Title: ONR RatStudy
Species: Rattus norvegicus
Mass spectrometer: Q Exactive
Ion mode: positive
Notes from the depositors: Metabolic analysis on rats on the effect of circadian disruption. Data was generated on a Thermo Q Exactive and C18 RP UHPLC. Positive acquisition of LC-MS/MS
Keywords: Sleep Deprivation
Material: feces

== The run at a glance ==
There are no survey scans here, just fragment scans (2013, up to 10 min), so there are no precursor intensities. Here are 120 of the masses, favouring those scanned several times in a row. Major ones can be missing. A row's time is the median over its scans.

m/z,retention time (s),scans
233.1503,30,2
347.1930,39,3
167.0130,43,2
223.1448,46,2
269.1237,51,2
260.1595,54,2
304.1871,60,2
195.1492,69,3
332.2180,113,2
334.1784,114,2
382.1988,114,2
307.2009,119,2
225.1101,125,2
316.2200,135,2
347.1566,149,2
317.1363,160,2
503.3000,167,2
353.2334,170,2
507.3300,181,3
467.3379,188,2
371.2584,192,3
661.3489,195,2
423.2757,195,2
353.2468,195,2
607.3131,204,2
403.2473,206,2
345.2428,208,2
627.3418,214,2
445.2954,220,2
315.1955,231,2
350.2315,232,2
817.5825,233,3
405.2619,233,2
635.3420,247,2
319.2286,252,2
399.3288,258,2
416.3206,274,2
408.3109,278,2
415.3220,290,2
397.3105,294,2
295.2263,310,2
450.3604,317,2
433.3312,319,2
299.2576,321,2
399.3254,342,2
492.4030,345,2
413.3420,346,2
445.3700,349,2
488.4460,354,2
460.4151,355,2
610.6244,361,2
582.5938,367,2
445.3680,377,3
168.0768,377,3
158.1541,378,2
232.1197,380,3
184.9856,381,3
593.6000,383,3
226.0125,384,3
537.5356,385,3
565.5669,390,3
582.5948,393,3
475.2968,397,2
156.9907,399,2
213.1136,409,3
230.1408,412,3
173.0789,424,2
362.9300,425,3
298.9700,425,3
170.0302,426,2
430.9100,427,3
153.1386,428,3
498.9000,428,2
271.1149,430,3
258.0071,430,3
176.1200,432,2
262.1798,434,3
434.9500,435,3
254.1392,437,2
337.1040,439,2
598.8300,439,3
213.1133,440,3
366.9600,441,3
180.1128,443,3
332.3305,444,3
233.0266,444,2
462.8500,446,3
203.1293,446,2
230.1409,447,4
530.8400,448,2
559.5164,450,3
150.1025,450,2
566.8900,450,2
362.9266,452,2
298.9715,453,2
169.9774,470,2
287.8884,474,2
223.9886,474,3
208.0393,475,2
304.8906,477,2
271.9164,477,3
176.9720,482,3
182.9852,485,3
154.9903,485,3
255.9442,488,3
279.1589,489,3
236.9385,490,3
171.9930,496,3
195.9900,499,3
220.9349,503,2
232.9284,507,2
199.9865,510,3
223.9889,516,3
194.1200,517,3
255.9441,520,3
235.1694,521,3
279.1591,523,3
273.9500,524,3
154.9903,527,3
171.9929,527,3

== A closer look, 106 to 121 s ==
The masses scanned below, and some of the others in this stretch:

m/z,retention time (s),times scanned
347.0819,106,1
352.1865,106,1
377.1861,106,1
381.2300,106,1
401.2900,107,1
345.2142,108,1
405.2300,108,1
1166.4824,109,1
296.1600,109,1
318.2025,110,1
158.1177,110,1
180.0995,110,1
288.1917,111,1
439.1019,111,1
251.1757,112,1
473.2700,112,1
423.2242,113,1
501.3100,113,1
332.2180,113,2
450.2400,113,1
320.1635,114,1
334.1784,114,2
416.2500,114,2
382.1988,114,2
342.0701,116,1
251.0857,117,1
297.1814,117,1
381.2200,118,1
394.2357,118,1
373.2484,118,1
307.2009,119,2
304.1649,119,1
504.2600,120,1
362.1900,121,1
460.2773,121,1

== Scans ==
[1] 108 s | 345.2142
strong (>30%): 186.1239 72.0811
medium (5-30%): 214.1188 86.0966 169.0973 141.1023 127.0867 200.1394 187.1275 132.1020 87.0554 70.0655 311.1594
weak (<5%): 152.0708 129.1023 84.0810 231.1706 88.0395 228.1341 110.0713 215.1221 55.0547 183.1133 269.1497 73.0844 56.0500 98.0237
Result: C15H29N4O5+; most likely C15H28N4O5 as [M+H]+. No structure assigned.
Chance of each structure for C15H28N4O5 [M+H]+: Asn-Val-Ile, CCC(C)C(NC(=O)C(NC(=O)C(N)CC(N)=O)C(C)C)C(=O)O (0.11); Asn-Val-Leu, CC(C)CC(NC(=O)C(NC(=O)C(N)CC(N)=O)C(C)C)C(=O)O (0.05); none of these (0.84)
Assigned peaks: 70.0655: C4H8N+; 72.0811: C4H10N+; 86.0966: C5H12N+; 87.0554: C3H7N2O+; 127.0867: C6H11N2O+; 132.1020: C6H14NO2+; 141.1023: C7H13N2O+; 152.0708: C8H10NO2+; 169.0973: C8H13N2O2+; 186.1239: C8H16N3O2+; 200.1394: C9H18N3O2+; 214.1188: C9H16N3O3+

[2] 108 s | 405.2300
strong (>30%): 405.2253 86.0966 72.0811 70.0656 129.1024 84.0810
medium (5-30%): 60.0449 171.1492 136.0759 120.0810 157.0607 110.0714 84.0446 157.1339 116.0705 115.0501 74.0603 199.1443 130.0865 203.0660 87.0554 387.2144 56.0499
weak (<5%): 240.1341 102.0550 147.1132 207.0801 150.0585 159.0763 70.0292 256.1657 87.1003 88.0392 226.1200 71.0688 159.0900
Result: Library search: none. No formula scored well. By mass alone: 157.1339 C8H17N2O+, 157.0607 C6H9N2O3+, 147.1132 C6H15N2O2+, 130.0865 C6H12NO2+, 120.0810 C8H10N+, 116.0705 C5H10NO2+, 115.0501 C4H7N2O2+, 102.0550 C4H8NO2+, 87.0554 C3H7N2O+, 86.0966 C5H12N+, 84.0810 C5H10N+, 84.0446 C4H6NO+, 74.0603 C3H8NO+, 72.0811 C4H10N+, 70.0656 C4H8N+, 60.0449 C2H6NO+, 56.0499 C3H6N+. Commonly read as 120.0810 (phenylalanine immonium), 86.0966 (leucine or isoleucine immonium), 84.0810 (lysine or pipecolate immonium), though other structures fit.

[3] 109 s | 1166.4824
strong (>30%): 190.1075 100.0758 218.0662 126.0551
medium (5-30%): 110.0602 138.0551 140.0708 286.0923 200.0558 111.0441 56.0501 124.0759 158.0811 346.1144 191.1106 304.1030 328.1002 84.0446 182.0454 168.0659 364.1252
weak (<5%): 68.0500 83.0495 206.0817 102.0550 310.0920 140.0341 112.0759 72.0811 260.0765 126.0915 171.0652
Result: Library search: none. No formula scored well. By mass alone: 84.0446 C4H6NO+, 56.0501 C3H6N+.

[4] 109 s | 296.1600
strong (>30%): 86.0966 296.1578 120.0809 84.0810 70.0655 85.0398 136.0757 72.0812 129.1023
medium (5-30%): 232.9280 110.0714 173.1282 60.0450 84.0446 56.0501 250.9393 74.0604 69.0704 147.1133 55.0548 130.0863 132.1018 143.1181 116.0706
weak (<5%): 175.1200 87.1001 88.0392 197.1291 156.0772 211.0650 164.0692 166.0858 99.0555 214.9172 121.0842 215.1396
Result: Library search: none. Tentative formulas, best first: C14H22N3O4+ 0.28. By mass alone: 120.0809 C8H10N+, 116.0706 C5H10NO2+, 86.0966 C5H12N+, 85.0398 C3H5N2O+, 84.0810 C5H10N+, 84.0446 C4H6NO+, 74.0604 C3H8NO+, 72.0812 C4H10N+, 70.0655 C4H8N+, 69.0704 C5H9+, 60.0450 C2H6NO+, 56.0501 C3H6N+, 55.0548 C4H7+. Commonly read as 120.0809 (phenylalanine immonium), 86.0966 (leucine or isoleucine immonium), 84.0810 (lysine or pipecolate immonium), though other structures fit.

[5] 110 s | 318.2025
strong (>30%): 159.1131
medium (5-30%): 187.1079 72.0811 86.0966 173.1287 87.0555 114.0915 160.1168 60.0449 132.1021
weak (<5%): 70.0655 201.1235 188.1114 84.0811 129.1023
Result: C14H28N3O5+; most likely C14H27N3O5 as [M+H]+. No structure assigned.
Chance of each structure for C14H27N3O5 [M+H]+: Ser-Val-Ile, CCC(C)C(NC(=O)C(NC(=O)C(N)CO)C(C)C)C(=O)O (0.20); Ser-Val-Leu, CC(C)CC(NC(=O)C(NC(=O)C(N)CO)C(C)C)C(=O)O (0.15); Ser-Leu-Val, CC(C)CC(NC(=O)C(N)CO)C(=O)NC(C(=O)O)C(C)C (0.07); none of these (0.58)
Assigned peaks: 60.0449: C2H6NO+; 70.0655: C4H8N+; 72.0811: C4H10N+; 86.0966: C5H12N+; 87.0555: C3H7N2O+; 114.0915: C6H12NO+; 132.1021: C6H14NO2+; 159.1131: C7H15N2O2+; 173.1287: C8H17N2O2+; 187.1079: C8H15N2O3+

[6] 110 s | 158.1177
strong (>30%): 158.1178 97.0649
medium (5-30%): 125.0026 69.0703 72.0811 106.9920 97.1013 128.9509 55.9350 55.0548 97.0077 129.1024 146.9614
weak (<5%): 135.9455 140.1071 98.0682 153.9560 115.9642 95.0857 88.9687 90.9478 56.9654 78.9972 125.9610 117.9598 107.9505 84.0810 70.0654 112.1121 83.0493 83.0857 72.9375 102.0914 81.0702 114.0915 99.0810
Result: C8H16NO2+; most likely C8H15NO2 as [M+H]+. No structure assigned.
Assigned peaks: 55.0548: C4H7+; 69.0703: C5H9+ (loss of C3H7NO2); 72.0811: C4H10N+ (loss of C4H6O2); 84.0810: C5H10N+ (loss of C3H6O2); 95.0857: C7H11+ (loss of CH5NO2); 97.0649: C6H9O+ (loss of C2H7NO); 97.1013: C7H13+ (loss of CH3NO2); 140.1071: C8H14NO+ (loss of H2O); 158.1178: precursor

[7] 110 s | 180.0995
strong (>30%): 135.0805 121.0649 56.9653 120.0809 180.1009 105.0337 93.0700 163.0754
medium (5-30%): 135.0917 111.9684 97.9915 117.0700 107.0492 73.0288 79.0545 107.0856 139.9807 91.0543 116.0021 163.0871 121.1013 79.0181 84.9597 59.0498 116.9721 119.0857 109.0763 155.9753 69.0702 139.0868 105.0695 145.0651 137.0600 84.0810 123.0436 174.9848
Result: Comes out with scan 6, and together they fit one molecule, C8H15NO2, as [M+H]+ there and [M+Na]+ here. From this scan alone: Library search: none. No formula scored well. By mass alone: 139.0868 C7H11N2O+, 135.0917 C8H11N2+, 109.0763 C6H9N2+, 84.0810 C5H10N+, 73.0288 C3H5O2+, 69.0702 C5H9+, 59.0498 C3H7O+.

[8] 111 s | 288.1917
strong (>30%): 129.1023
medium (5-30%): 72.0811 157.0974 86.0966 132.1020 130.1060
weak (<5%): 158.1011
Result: C13H26N3O4+; most likely C13H25N3O4 as [M+H]+. No structure assigned.
Chance of each structure for C13H25N3O4 [M+H]+: Gly-Val-Leu, CC(C)CC(NC(=O)C(NC(=O)CN)C(C)C)C(=O)O (0.32); Gly-Val-Ile, CCC(C)C(NC(=O)C(NC(=O)CN)C(C)C)C(=O)O (0.07); none of these (0.61)
Assigned peaks: 72.0811: C4H10N+; 86.0966: C5H12N+; 129.1023: C6H13N2O+; 132.1020: C6H14NO2+; 157.0974: C7H13N2O2+

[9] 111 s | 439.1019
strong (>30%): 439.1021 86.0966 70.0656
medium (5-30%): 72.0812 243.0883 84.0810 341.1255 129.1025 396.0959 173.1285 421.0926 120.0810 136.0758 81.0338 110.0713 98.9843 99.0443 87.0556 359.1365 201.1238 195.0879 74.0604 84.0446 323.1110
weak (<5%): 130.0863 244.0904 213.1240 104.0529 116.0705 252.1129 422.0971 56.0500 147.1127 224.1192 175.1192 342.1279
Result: C17H20N4O8P+; most likely C17H19N4O8P as [M+H]+. No structure assigned.
Chance of each structure for C17H19N4O8P [M+H]+: Cc1cc2nc3c(O)nc(=O)nc-3n(CC(O)C(O)C3COP(=O)(O)O3)c2cc1C (0.14); Cc1cc2nc3c(=O)[nH]c(=O)nc-3n(CC(O)C3OP(=O)(O)OCC3O)c2cc1C (in silico) (0.03); none of these (0.83)
Assigned peaks: 56.0500: C3H6N+; 70.0656: C4H8N+; 72.0812: C4H10N+; 74.0604: C3H8NO+; 81.0338: C5H5O+; 84.0446: C4H6NO+; 84.0810: C5H10N+; 86.0966: C5H12N+; 87.0556: C3H7N2O+; 98.9843: H4O4P+; 99.0443: C5H7O2+; 110.0713: C5H8N3+; 116.0705: C5H10NO2+; 120.0810: C8H10N+; 129.1025: C6H13N2O+; 130.0863: C6H12NO2+; 136.0758: C8H10NO+; 195.0879: C8H11N4O2+; 252.1129: C15H14N3O+; 341.1255: C17H17N4O4+ (loss of H3PO4); 359.1365: C17H19N4O5+ (loss of HPO3); 396.0959: C16H19N3O7P+ (loss of HNCO); 421.0926: C17H18N4O7P+ (loss of H2O); 439.1021: precursor

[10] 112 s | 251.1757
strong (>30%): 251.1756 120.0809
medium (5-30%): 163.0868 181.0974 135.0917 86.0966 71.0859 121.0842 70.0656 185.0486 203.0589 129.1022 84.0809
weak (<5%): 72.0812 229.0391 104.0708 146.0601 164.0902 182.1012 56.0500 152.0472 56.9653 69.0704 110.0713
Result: Ion formula C14H23N2O2+; adduct and structure open. A better scan would help confirm this.
Assigned peaks: 70.0656: C4H8N+; 71.0859: C5H11+; 72.0812: C4H10N+; 84.0809: C5H10N+; 86.0966: C5H12N+; 104.0708: C4H10NO2+; 120.0809: C8H10N+; 129.1022: C6H13N2O+; 135.0917: C8H11N2+; 163.0868: C9H11N2O+ (loss of C5H12O); 181.0974: C9H13N2O2+ (loss of C5H10); 251.1756: precursor

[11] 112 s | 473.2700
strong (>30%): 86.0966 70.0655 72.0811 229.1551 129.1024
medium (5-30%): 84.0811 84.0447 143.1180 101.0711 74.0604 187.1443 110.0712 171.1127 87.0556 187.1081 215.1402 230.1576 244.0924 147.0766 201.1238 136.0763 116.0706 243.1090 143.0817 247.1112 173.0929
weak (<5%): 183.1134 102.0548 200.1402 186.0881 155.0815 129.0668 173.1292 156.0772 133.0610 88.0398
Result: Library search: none. No formula scored well. By mass alone: 147.0766 C5H11N2O3+, 143.0817 C6H11N2O2+, 136.0763 C8H10NO+, 116.0706 C5H10NO2+, 110.0712 C5H8N3+, 101.0711 C4H9N2O+, 87.0556 C3H7N2O+, 86.0966 C5H12N+, 84.0811 C5H10N+, 84.0447 C4H6NO+, 74.0604 C3H8NO+, 72.0811 C4H10N+, 70.0655 C4H8N+. Commonly read as 86.0966 (leucine or isoleucine immonium), 84.0811 (lysine or pipecolate immonium), 84.0447 (glutamate or glutamine fragment), though other structures fit.

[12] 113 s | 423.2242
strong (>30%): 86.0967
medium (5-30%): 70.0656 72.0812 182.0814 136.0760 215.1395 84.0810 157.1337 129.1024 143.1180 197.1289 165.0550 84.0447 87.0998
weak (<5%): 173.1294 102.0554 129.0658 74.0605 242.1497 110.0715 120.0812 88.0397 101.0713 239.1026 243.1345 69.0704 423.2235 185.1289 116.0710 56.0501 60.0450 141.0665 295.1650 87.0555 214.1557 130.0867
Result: [M+H]+ of C20H30N4O6; a weak lead is Ile-Gln-Tyr, CCC(C)C(N)C(=O)NC(CCC(N)=O)C(=O)NC(Cc1ccc(O)cc1)C(=O)O or something close to it.
Chance of each structure for C20H30N4O6 [M+H]+: Ile-Gln-Tyr, CCC(C)C(N)C(=O)NC(CCC(N)=O)C(=O)NC(Cc1ccc(O)cc1)C(=O)O (0.22); Leu-Gln-Tyr, CC(C)CC(N)C(=O)NC(CCC(N)=O)C(=O)NC(Cc1ccc(O)cc1)C(=O)O (0.04); none of these (0.74)
Assigned peaks: 70.0656: C4H8N+; 72.0812: C4H10N+; 74.0605: C3H8NO+; 84.0447: C4H6NO+; 84.0810: C5H10N+; 86.0967: C5H12N+; 102.0554: C4H8NO2+; 110.0715: C5H8N3+; 120.0812: C8H10N+; 129.0658: C5H9N2O2+; 129.1024: C6H13N2O+; 136.0760: C8H10NO+; 143.1180: C7H15N2O+; 157.1337: C8H17N2O+; 165.0550: C9H9O3+; 173.1294: C8H17N2O2+; 182.0814: C9H12NO3+; 197.1289: C10H17N2O2+; 215.1395: C10H19N2O3+; 242.1497: C11H20N3O3+; 423.2235: precursor

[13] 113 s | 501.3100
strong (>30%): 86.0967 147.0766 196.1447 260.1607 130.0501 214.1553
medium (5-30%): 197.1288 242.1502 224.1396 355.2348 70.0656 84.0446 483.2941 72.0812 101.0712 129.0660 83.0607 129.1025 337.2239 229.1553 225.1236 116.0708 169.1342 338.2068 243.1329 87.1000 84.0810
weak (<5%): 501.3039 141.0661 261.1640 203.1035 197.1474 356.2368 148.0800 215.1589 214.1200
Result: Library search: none. No formula scored well. By mass alone: 169.1342 C9H17N2O+, 147.0766 C5H11N2O3+, 130.0501 C5H8NO3+, 129.1025 C6H13N2O+, 129.0660 C5H9N2O2+, 116.0708 C5H10NO2+, 101.0712 C4H9N2O+, 86.0967 C5H12N+, 84.0810 C5H10N+, 84.0446 C4H6NO+, 83.0607 C4H7N2+, 72.0812 C4H10N+, 70.0656 C4H8N+. Commonly read as 86.0967 (leucine or isoleucine immonium), 84.0446 (glutamate or glutamine fragment), 70.0656 (proline immonium), though other structures fit.

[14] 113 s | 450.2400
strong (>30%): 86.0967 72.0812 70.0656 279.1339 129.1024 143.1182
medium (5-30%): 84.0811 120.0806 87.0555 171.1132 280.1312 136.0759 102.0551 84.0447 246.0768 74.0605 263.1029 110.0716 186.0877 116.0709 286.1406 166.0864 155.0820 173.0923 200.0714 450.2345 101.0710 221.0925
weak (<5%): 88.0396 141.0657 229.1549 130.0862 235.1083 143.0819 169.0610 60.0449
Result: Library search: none. Tentative formulas, best first: C26H32N3O4+ 0.10. By mass alone: 173.0923 C7H13N2O3+, 143.1182 C7H15N2O+, 136.0759 C8H10NO+, 120.0806 C8H10N+, 116.0709 C5H10NO2+, 102.0551 C4H8NO2+, 101.0710 C4H9N2O+, 87.0555 C3H7N2O+, 86.0967 C5H12N+, 84.0811 C5H10N+, 84.0447 C4H6NO+, 74.0605 C3H8NO+, 72.0812 C4H10N+, 70.0656 C4H8N+. Commonly read as 136.0759 (tyrosine immonium), 120.0806 (phenylalanine immonium), 86.0967 (leucine or isoleucine immonium), though other structures fit.

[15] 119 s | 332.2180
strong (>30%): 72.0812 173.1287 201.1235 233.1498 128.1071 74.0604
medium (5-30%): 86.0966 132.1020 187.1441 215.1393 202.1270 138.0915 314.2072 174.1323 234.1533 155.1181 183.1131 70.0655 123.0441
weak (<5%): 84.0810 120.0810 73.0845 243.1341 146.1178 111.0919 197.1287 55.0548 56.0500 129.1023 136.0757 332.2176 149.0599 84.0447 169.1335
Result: C15H30N3O5+; most likely C15H29N3O5 as [M+H]+. No structure assigned. Likely class: Polypeptides.
Chance of each structure for C15H29N3O5 [M+H]+: Val-Thr-Leu, CC(C)CC(NC(=O)C(NC(=O)C(N)C(C)C)C(C)O)C(=O)O (0.13); Val-Thr-Ile, CCC(C)C(NC(=O)C(NC(=O)C(N)C(C)C)C(C)O)C(=O)O (0.05); none of these (0.82)
Assigned peaks: 70.0655: C4H8N+; 72.0812: C4H10N+; 74.0604: C3H8NO+; 84.0810: C5H10N+; 86.0966: C5H12N+; 120.0810: C8H10N+; 123.0441: C7H7O2+; 128.1071: C7H14NO+; 132.1020: C6H14NO2+; 138.0915: C8H12NO+; 146.1178: C7H16NO2+; 155.1181: C8H15N2O+; 173.1287: C8H17N2O2+; 183.1131: C9H15N2O2+; 187.1441: C9H19N2O2+; 201.1235: C9H17N2O3+; 215.1393: C10H19N2O3+; 233.1498: C10H21N2O4+ (loss of C5H9NO); 243.1341: C11H19N2O4+ (loss of C4H11NO); 314.2072: C15H28N3O4+ (loss of H2O); 332.2176: precursor

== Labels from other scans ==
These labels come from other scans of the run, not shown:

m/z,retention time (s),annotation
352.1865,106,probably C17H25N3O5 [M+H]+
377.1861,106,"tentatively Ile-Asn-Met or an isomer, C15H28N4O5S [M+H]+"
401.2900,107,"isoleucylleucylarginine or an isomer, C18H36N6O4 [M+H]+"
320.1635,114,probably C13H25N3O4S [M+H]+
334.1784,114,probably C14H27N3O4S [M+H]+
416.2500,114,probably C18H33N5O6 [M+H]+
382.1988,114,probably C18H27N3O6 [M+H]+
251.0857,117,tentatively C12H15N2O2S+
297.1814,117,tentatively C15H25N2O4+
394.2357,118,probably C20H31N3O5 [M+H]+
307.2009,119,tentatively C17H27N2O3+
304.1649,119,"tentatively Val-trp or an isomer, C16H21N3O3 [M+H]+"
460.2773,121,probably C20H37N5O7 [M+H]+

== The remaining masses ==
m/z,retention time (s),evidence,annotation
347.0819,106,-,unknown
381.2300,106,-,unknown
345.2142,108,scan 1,probably C15H28N4O5 [M+H]+
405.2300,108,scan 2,unknown
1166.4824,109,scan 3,unknown
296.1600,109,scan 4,unknown
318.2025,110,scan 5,probably C14H27N3O5 [M+H]+
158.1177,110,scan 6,probably C8H15NO2 [M+H]+
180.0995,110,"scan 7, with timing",probably [M+Na]+ of the molecule that gives 158.1177 (C8H15NO2)
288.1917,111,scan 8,probably C13H25N3O4 [M+H]+
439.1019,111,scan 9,probably C17H19N4O8P [M+H]+
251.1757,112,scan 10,probably C14H23N2O2+
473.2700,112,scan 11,unknown
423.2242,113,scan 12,"tentatively Ile-Gln-Tyr or an isomer, C20H30N4O6 [M+H]+"
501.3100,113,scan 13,unknown
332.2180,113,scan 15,probably C15H29N3O5 [M+H]+
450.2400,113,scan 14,unknown
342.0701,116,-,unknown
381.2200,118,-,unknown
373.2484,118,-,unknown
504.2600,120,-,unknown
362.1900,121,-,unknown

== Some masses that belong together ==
- At 110 s, 2 masses probably come from one molecule, C8H15NO2: 158.1177 [M+H]+ and 180.0995 [M+Na]+.